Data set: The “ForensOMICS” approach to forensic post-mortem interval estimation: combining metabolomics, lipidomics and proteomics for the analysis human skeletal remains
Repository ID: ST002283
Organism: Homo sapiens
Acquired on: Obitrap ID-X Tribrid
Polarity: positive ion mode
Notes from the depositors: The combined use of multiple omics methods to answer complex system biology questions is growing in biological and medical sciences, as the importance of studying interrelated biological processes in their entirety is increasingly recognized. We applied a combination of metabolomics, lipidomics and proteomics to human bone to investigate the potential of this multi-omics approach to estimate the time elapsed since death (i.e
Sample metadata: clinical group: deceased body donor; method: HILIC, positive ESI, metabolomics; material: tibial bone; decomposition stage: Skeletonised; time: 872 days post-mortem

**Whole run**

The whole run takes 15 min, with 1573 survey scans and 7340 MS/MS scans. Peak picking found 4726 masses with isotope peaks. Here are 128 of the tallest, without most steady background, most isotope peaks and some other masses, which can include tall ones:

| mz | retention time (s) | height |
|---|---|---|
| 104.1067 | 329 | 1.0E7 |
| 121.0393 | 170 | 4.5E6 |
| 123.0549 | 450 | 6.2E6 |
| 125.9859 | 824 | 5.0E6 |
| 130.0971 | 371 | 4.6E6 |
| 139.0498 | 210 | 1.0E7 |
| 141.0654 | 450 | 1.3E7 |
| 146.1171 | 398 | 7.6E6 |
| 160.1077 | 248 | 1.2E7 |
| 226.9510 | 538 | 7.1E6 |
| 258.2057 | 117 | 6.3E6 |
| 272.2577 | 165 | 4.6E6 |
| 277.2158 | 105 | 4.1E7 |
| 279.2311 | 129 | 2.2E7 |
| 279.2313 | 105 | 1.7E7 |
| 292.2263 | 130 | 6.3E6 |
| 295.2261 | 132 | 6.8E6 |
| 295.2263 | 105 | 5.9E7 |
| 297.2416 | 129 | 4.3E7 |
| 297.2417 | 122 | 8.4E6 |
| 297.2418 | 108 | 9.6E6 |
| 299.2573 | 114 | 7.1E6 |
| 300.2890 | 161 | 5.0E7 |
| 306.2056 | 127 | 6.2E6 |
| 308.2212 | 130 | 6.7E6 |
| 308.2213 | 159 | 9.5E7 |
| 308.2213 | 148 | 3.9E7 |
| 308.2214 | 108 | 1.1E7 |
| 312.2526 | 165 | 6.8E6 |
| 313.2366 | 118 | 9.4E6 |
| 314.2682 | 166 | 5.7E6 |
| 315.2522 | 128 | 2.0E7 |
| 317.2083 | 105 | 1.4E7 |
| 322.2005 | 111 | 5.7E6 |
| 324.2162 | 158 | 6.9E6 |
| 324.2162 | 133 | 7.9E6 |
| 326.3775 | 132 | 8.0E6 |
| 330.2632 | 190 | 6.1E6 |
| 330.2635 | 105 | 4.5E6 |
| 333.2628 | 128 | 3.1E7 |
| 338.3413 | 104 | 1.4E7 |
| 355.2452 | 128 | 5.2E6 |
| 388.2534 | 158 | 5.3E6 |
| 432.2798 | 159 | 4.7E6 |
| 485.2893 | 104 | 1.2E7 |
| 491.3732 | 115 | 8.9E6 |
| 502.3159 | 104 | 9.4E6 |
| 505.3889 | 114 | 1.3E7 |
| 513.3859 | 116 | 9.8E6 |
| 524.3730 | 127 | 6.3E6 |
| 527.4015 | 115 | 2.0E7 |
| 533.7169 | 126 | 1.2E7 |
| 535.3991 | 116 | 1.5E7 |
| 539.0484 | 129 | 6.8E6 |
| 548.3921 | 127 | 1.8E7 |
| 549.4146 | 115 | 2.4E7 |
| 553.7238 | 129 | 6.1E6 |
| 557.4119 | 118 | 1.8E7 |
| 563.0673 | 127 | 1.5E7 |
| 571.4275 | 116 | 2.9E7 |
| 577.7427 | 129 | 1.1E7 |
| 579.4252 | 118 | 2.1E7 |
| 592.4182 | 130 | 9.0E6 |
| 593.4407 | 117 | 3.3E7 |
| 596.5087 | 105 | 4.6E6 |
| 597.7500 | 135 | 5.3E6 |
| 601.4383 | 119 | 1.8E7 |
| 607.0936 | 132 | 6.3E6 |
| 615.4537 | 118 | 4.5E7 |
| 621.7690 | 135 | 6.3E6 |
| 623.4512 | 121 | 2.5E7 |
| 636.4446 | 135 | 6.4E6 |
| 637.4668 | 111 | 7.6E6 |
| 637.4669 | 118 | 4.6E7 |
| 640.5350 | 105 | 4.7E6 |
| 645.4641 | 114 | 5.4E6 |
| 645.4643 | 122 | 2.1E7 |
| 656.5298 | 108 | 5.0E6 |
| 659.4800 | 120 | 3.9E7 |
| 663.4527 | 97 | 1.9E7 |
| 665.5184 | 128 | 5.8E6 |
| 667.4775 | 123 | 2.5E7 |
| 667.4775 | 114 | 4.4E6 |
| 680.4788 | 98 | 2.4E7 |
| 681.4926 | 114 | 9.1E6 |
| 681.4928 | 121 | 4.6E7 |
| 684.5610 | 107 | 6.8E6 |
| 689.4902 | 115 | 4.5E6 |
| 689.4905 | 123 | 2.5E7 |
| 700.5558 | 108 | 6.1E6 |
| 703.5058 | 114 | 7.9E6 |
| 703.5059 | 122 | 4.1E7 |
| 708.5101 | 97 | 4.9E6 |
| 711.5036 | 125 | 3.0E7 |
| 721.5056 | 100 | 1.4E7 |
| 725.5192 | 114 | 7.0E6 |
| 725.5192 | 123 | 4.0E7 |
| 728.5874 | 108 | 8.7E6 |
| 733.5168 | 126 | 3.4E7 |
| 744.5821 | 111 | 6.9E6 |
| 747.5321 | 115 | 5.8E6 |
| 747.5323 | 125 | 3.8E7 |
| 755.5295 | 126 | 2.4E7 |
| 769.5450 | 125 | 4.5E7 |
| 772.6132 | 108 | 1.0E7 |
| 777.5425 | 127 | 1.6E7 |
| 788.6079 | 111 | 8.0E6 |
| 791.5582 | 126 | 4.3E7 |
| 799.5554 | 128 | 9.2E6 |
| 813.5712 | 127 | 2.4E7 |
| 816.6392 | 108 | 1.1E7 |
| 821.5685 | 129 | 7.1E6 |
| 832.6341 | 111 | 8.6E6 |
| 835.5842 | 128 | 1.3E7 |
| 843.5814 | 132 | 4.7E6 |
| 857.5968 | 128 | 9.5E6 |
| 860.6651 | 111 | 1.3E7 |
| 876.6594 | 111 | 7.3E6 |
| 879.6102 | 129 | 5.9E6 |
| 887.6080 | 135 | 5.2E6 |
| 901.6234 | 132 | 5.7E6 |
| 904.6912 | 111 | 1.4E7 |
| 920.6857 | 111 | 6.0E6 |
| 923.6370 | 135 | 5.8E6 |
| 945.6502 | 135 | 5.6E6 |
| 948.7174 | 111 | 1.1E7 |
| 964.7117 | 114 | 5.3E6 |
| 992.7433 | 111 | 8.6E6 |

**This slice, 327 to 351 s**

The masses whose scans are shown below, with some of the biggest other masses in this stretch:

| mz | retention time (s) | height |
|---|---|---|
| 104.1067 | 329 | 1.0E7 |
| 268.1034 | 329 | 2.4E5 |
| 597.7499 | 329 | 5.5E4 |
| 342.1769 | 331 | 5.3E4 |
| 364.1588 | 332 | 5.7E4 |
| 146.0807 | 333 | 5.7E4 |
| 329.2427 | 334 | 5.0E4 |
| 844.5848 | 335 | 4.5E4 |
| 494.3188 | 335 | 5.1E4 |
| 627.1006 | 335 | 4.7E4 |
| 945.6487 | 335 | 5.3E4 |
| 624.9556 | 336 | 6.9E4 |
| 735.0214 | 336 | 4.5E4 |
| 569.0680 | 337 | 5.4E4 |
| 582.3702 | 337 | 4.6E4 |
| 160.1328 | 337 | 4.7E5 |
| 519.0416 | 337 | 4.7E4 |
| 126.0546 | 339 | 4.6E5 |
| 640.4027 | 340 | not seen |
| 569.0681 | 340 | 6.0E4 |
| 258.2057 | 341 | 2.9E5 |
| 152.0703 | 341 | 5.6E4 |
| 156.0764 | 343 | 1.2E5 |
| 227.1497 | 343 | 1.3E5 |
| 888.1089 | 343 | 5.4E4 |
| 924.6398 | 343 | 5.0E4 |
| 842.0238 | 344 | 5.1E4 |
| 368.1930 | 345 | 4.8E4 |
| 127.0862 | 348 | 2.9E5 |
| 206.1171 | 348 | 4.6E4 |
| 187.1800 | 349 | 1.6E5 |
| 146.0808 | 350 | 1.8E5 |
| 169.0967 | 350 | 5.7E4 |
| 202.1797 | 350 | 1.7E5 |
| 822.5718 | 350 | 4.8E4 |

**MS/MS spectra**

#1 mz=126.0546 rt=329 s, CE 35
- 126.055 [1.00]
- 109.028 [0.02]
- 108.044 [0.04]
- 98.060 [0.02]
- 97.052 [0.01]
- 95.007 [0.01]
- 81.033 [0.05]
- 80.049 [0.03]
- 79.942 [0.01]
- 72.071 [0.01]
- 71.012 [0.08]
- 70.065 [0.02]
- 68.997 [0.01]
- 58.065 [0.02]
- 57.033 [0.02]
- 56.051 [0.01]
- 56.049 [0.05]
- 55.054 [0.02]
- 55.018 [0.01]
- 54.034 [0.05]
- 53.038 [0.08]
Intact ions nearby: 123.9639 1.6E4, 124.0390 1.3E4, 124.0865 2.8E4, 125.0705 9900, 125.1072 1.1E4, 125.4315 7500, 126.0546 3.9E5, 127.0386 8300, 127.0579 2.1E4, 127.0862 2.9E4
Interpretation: Ion C6H8NO2+, likely [M+H]+ of C6H7NO2; structure open. (p = 0.98).
Ranked candidates for C6H7NO2 [M+H]+:
0.06 2-methyl-4H-1,4-oxazepin-5-one, CC1=CNC(=O)C=CO1
0.04 Cc1occc(=O)c1N (in silico)
0.03 Cc1c(N)occc1=O (in silico)
0.87 none of these
Peak assignments:
53.038: C4H5+
54.034: C3H4N+
55.018: C3H3O+
55.054: C4H7+
56.049: C3H6N+
57.033: C3H5O+
68.997: C3HO2+
70.065: C4H8N+
71.012: C3H3O2+
80.049: C5H6N+
81.033: C5H5O+
98.060: C5H8NO+
108.044: C6H6NO+
109.028: C6H5O2+
126.055: C6H8NO2+ (precursor)

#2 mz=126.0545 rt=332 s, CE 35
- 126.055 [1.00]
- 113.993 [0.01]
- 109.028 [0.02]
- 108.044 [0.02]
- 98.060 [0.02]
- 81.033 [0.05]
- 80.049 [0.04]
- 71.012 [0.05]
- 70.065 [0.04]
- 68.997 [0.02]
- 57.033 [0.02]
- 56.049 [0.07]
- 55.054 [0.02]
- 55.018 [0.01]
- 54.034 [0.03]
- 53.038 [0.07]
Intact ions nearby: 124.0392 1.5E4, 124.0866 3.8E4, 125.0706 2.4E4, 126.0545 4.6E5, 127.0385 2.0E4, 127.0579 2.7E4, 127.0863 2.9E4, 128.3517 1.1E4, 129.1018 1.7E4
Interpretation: Ion C6H8NO2+, likely [M+H]+ of C6H7NO2; structure open. (p = 0.99).
Ranked candidates for C6H7NO2 [M+H]+:
0.06 2-methyl-4H-1,4-oxazepin-5-one, CC1=CNC(=O)C=CO1
0.04 Cc1occc(=O)c1N (in silico)
0.03 Cc1c(N)occc1=O (in silico)
0.87 none of these
Peak assignments:
53.038: C4H5+
54.034: C3H4N+
55.018: C3H3O+
55.054: C4H7+
56.049: C3H6N+
57.033: C3H5O+
68.997: C3HO2+
70.065: C4H8N+
71.012: C3H3O2+
80.049: C5H6N+
81.033: C5H5O+
98.060: C5H8NO+
108.044: C6H6NO+
109.028: C6H5O2+
126.055: C6H8NO2+ (precursor)

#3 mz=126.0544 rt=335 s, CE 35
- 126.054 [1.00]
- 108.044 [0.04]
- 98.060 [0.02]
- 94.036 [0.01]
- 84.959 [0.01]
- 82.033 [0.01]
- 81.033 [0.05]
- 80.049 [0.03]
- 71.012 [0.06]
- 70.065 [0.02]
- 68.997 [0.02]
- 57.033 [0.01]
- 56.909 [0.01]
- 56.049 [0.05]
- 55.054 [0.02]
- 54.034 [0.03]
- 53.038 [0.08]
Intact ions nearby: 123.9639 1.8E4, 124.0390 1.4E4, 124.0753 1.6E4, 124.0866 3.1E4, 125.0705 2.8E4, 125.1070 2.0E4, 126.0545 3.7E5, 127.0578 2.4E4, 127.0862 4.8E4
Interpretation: Ion C6H8NO2+, likely [M+H]+ of C6H7NO2; structure open. (p = 0.98).
Ranked candidates for C6H7NO2 [M+H]+:
0.06 2-methyl-4H-1,4-oxazepin-5-one, CC1=CNC(=O)C=CO1
0.04 Cc1occc(=O)c1N (in silico)
0.03 Cc1c(N)occc1=O (in silico)
0.87 none of these
Peak assignments:
53.038: C4H5+
54.034: C3H4N+
55.054: C4H7+
56.049: C3H6N+
57.033: C3H5O+
68.997: C3HO2+
70.065: C4H8N+
71.012: C3H3O2+
80.049: C5H6N+
81.033: C5H5O+
98.060: C5H8NO+
108.044: C6H6NO+
126.054: C6H8NO2+ (precursor)

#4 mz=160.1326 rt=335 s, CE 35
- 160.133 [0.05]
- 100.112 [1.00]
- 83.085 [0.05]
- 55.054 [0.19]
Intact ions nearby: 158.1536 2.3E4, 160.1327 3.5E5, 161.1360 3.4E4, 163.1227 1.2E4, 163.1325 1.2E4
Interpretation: Ion formula C8H18NO2+; adduct and structure open. (p = 1.00).
Peak assignments:
55.054: C4H7+
83.085: C6H11+
100.112: C6H14N+
160.133: C8H18NO2+ (precursor)

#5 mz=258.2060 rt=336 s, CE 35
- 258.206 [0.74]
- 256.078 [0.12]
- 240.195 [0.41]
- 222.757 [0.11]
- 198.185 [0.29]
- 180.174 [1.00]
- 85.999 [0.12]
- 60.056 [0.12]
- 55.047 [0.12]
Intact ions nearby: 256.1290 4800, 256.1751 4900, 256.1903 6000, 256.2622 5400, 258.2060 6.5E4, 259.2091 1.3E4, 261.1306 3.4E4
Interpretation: Ion C14H28NO3+, likely [M+H]+ of C14H27NO3; structure open. (p = 0.83).
Ranked candidates for C14H27NO3 [M+H]+:
0.14 12-acetamidododecanoic acid, CC(=O)NCCCCCCCCCCCC(=O)O
0.07 N-(12-hydroxy-10-oxododecyl)acetamide, CC(=O)NCCCCCCCCCC(=O)CCO
0.79 none of these
Peak assignments:
180.174: C12H22N+
198.185: C12H24NO+
240.195: C14H26NO2+
258.206: C14H28NO3+ (precursor)

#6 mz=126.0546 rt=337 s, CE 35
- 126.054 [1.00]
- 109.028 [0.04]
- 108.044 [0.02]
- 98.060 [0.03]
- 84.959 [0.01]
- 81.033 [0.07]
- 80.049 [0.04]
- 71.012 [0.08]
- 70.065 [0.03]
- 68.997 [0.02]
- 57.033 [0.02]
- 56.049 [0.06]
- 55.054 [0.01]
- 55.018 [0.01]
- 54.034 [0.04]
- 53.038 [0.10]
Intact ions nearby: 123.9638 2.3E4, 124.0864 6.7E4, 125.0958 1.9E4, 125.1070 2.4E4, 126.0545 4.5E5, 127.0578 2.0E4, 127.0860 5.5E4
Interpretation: Ion C6H8NO2+, likely [M+H]+ of C6H7NO2; structure open. (p = 0.99).
Ranked candidates for C6H7NO2 [M+H]+:
0.06 2-methyl-4H-1,4-oxazepin-5-one, CC1=CNC(=O)C=CO1
0.04 Cc1occc(=O)c1N (in silico)
0.03 Cc1c(N)occc1=O (in silico)
0.87 none of these
Peak assignments:
53.038: C4H5+
54.034: C3H4N+
55.018: C3H3O+
55.054: C4H7+
56.049: C3H6N+
57.033: C3H5O+
68.997: C3HO2+
70.065: C4H8N+
71.012: C3H3O2+
80.049: C5H6N+
81.033: C5H5O+
98.060: C5H8NO+
108.044: C6H6NO+
109.028: C6H5O2+
126.054: C6H8NO2+ (precursor)

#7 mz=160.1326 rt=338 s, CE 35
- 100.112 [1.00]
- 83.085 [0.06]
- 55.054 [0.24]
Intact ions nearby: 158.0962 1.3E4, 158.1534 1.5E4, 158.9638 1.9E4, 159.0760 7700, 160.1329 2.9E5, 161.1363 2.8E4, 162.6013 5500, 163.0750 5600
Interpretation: Ion formula C8H18NO2+; adduct and structure open. (p = 1.00).
Peak assignments:
55.054: C4H7+
83.085: C6H11+
100.112: C6H14N+

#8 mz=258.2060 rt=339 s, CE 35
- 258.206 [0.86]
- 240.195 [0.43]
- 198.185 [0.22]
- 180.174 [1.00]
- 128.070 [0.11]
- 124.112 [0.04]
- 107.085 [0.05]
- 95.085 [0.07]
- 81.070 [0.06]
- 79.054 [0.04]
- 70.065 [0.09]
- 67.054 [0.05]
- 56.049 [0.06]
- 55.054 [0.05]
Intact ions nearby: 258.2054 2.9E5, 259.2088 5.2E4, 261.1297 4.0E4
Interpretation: Ion C14H28NO3+, likely [M+H]+ of C14H27NO3; structure open. (p = 0.96). Likely class: Carboxylic acids and derivatives.
Peak assignments:
55.054: C4H7+
56.049: C3H6N+
67.054: C5H7+
70.065: C4H8N+
79.054: C6H7+
81.070: C6H9+
95.085: C7H11+
107.085: C8H11+
124.112: C8H14N+
128.070: C6H10NO2+
180.174: C12H22N+
198.185: C12H24NO+
240.195: C14H26NO2+
258.206: C14H28NO3+ (precursor)

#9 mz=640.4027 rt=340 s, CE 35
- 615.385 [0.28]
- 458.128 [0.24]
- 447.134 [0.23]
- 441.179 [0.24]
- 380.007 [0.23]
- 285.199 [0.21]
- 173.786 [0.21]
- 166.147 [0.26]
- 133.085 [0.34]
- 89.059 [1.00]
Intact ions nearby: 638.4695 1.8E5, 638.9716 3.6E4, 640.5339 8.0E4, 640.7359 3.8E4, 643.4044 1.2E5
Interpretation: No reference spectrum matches. No formula scored well.

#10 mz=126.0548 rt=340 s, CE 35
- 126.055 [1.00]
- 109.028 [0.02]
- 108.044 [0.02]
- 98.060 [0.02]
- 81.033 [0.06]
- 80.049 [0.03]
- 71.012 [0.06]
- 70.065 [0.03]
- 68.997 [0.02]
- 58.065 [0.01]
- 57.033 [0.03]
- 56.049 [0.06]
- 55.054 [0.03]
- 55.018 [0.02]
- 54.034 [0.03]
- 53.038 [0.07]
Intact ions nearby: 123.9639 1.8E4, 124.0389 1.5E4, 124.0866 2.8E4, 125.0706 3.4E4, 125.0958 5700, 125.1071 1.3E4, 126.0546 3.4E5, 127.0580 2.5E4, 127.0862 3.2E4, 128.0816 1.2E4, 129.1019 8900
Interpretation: Ion C6H8NO2+, likely [M+H]+ of C6H7NO2; structure open. (p = 0.99).
Ranked candidates for C6H7NO2 [M+H]+:
0.06 2-methyl-4H-1,4-oxazepin-5-one, CC1=CNC(=O)C=CO1
0.04 Cc1occc(=O)c1N (in silico)
0.03 Cc1c(N)occc1=O (in silico)
0.87 none of these
Peak assignments:
53.038: C4H5+
54.034: C3H4N+
55.018: C3H3O+
55.054: C4H7+
56.049: C3H6N+
57.033: C3H5O+
68.997: C3HO2+
70.065: C4H8N+
71.012: C3H3O2+
80.049: C5H6N+
81.033: C5H5O+
98.060: C5H8NO+
108.044: C6H6NO+
109.028: C6H5O2+
126.055: C6H8NO2+ (precursor)

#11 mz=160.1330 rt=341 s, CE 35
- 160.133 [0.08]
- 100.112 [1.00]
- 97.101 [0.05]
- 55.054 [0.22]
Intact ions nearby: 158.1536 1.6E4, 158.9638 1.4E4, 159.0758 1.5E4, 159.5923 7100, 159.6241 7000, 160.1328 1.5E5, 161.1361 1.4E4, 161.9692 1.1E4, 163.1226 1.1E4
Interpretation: Ion formula C8H18NO2+; adduct and structure open. (p = 1.00).
Peak assignments:
55.054: C4H7+
97.101: C7H13+
100.112: C6H14N+
160.133: C8H18NO2+ (precursor)

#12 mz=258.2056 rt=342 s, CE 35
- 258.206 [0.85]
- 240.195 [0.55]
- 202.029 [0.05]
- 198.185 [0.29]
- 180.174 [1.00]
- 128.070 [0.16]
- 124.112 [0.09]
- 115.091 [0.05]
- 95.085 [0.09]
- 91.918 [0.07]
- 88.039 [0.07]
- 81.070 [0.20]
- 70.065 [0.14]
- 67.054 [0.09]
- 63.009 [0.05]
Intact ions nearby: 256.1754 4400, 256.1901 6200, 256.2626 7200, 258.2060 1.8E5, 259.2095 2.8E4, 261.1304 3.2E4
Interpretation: Ion C14H28NO3+, likely [M+H]+ of C14H27NO3; structure open. (p = 0.96). Likely class: Carboxylic acids and derivatives.
Peak assignments:
67.054: C5H7+
70.065: C4H8N+
81.070: C6H9+
88.039: C3H6NO2+
95.085: C7H11+
124.112: C8H14N+
128.070: C6H10NO2+
180.174: C12H22N+
198.185: C12H24NO+
240.195: C14H26NO2+
258.206: C14H28NO3+ (precursor)

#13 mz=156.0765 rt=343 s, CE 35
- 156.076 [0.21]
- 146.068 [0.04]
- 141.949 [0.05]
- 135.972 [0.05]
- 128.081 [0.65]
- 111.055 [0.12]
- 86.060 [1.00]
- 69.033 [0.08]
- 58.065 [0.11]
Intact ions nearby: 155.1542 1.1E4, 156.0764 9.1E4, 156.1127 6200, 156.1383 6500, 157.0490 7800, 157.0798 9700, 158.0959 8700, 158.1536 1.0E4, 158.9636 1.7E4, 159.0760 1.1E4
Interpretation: Ion formula C6H10N3O2+; adduct and structure open. (p = 1.00).
Peak assignments:
58.065: C3H8N+
69.033: C4H5O+
86.060: C4H8NO+
111.055: C5H7N2O+
128.081: C5H10N3O+
156.076: C6H10N3O2+ (precursor)

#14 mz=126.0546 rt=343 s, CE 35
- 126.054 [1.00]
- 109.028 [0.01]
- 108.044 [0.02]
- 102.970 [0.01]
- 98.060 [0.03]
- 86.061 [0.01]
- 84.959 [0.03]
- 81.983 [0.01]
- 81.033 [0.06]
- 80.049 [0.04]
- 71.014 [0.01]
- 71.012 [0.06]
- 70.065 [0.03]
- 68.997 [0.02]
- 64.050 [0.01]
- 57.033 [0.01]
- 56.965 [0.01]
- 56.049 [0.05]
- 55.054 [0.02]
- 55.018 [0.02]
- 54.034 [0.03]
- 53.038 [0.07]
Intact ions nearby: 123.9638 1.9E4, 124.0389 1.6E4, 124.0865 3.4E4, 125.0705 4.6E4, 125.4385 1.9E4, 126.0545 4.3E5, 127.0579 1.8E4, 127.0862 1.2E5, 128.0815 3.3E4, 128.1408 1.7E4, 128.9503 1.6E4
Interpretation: Ion formula C6H8NO2+; adduct and structure open. (p = 1.00).
Peak assignments:
53.038: C4H5+
54.034: C3H4N+
55.018: C3H3O+
55.054: C4H7+
56.049: C3H6N+
57.033: C3H5O+
68.997: C3HO2+
70.065: C4H8N+
71.012: C3H3O2+
80.049: C5H6N+
81.033: C5H5O+
98.060: C5H8NO+
108.044: C6H6NO+
109.028: C6H5O2+
126.054: C6H8NO2+ (precursor)

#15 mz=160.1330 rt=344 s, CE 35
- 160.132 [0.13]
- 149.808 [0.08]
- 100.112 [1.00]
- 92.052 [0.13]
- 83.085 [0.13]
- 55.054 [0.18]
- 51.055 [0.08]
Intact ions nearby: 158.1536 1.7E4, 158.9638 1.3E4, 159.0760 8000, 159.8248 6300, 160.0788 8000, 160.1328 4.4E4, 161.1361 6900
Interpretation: Ion formula C8H18NO2+; adduct and structure open. (p = 1.00).
Peak assignments:
55.054: C4H7+
83.085: C6H11+
100.112: C6H14N+
160.132: C8H18NO2+ (precursor)

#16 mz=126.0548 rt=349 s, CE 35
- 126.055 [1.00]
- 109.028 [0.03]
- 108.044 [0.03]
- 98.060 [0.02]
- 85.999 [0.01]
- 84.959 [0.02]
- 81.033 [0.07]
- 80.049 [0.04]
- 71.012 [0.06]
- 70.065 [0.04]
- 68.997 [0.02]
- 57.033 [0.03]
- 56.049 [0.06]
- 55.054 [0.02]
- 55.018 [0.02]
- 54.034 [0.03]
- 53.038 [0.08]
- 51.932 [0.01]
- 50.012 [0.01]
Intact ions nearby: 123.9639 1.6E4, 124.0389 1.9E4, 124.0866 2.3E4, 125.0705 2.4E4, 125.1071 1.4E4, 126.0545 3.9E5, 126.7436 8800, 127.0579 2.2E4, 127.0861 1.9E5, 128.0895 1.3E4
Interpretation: Ion formula C6H8NO2+; adduct and structure open. (p = 1.00).
Peak assignments:
53.038: C4H5+
54.034: C3H4N+
55.018: C3H3O+
55.054: C4H7+
56.049: C3H6N+
57.033: C3H5O+
68.997: C3HO2+
70.065: C4H8N+
71.012: C3H3O2+
80.049: C5H6N+
81.033: C5H5O+
98.060: C5H8NO+
108.044: C6H6NO+
109.028: C6H5O2+
126.055: C6H8NO2+ (precursor)

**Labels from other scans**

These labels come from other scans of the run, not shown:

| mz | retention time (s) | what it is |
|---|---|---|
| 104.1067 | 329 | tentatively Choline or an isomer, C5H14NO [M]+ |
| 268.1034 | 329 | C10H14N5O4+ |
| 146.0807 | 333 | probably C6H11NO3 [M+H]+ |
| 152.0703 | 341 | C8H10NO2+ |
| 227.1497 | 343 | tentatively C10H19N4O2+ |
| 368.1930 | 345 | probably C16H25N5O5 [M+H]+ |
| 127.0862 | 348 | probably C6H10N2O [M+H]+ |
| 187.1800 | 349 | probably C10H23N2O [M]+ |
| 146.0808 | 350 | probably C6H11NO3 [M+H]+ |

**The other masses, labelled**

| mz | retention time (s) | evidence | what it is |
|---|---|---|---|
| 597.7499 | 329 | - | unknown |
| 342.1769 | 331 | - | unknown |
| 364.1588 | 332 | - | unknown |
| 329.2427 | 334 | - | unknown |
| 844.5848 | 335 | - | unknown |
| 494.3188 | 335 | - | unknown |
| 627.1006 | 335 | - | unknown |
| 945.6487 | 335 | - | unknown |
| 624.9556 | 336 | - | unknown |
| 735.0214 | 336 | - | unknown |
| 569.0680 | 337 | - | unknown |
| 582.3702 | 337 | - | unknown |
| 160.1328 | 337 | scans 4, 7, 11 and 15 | C8H18NO2+ |
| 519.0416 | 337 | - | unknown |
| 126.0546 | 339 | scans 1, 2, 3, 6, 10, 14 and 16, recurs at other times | probably C6H7NO2 [M+H]+ (perhaps background, or a peak's tail) |
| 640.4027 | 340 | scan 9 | unknown |
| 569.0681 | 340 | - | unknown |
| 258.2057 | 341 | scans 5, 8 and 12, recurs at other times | probably C14H27NO3 [M+H]+ (perhaps background, or a peak's tail) |
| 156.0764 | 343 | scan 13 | C6H10N3O2+ |
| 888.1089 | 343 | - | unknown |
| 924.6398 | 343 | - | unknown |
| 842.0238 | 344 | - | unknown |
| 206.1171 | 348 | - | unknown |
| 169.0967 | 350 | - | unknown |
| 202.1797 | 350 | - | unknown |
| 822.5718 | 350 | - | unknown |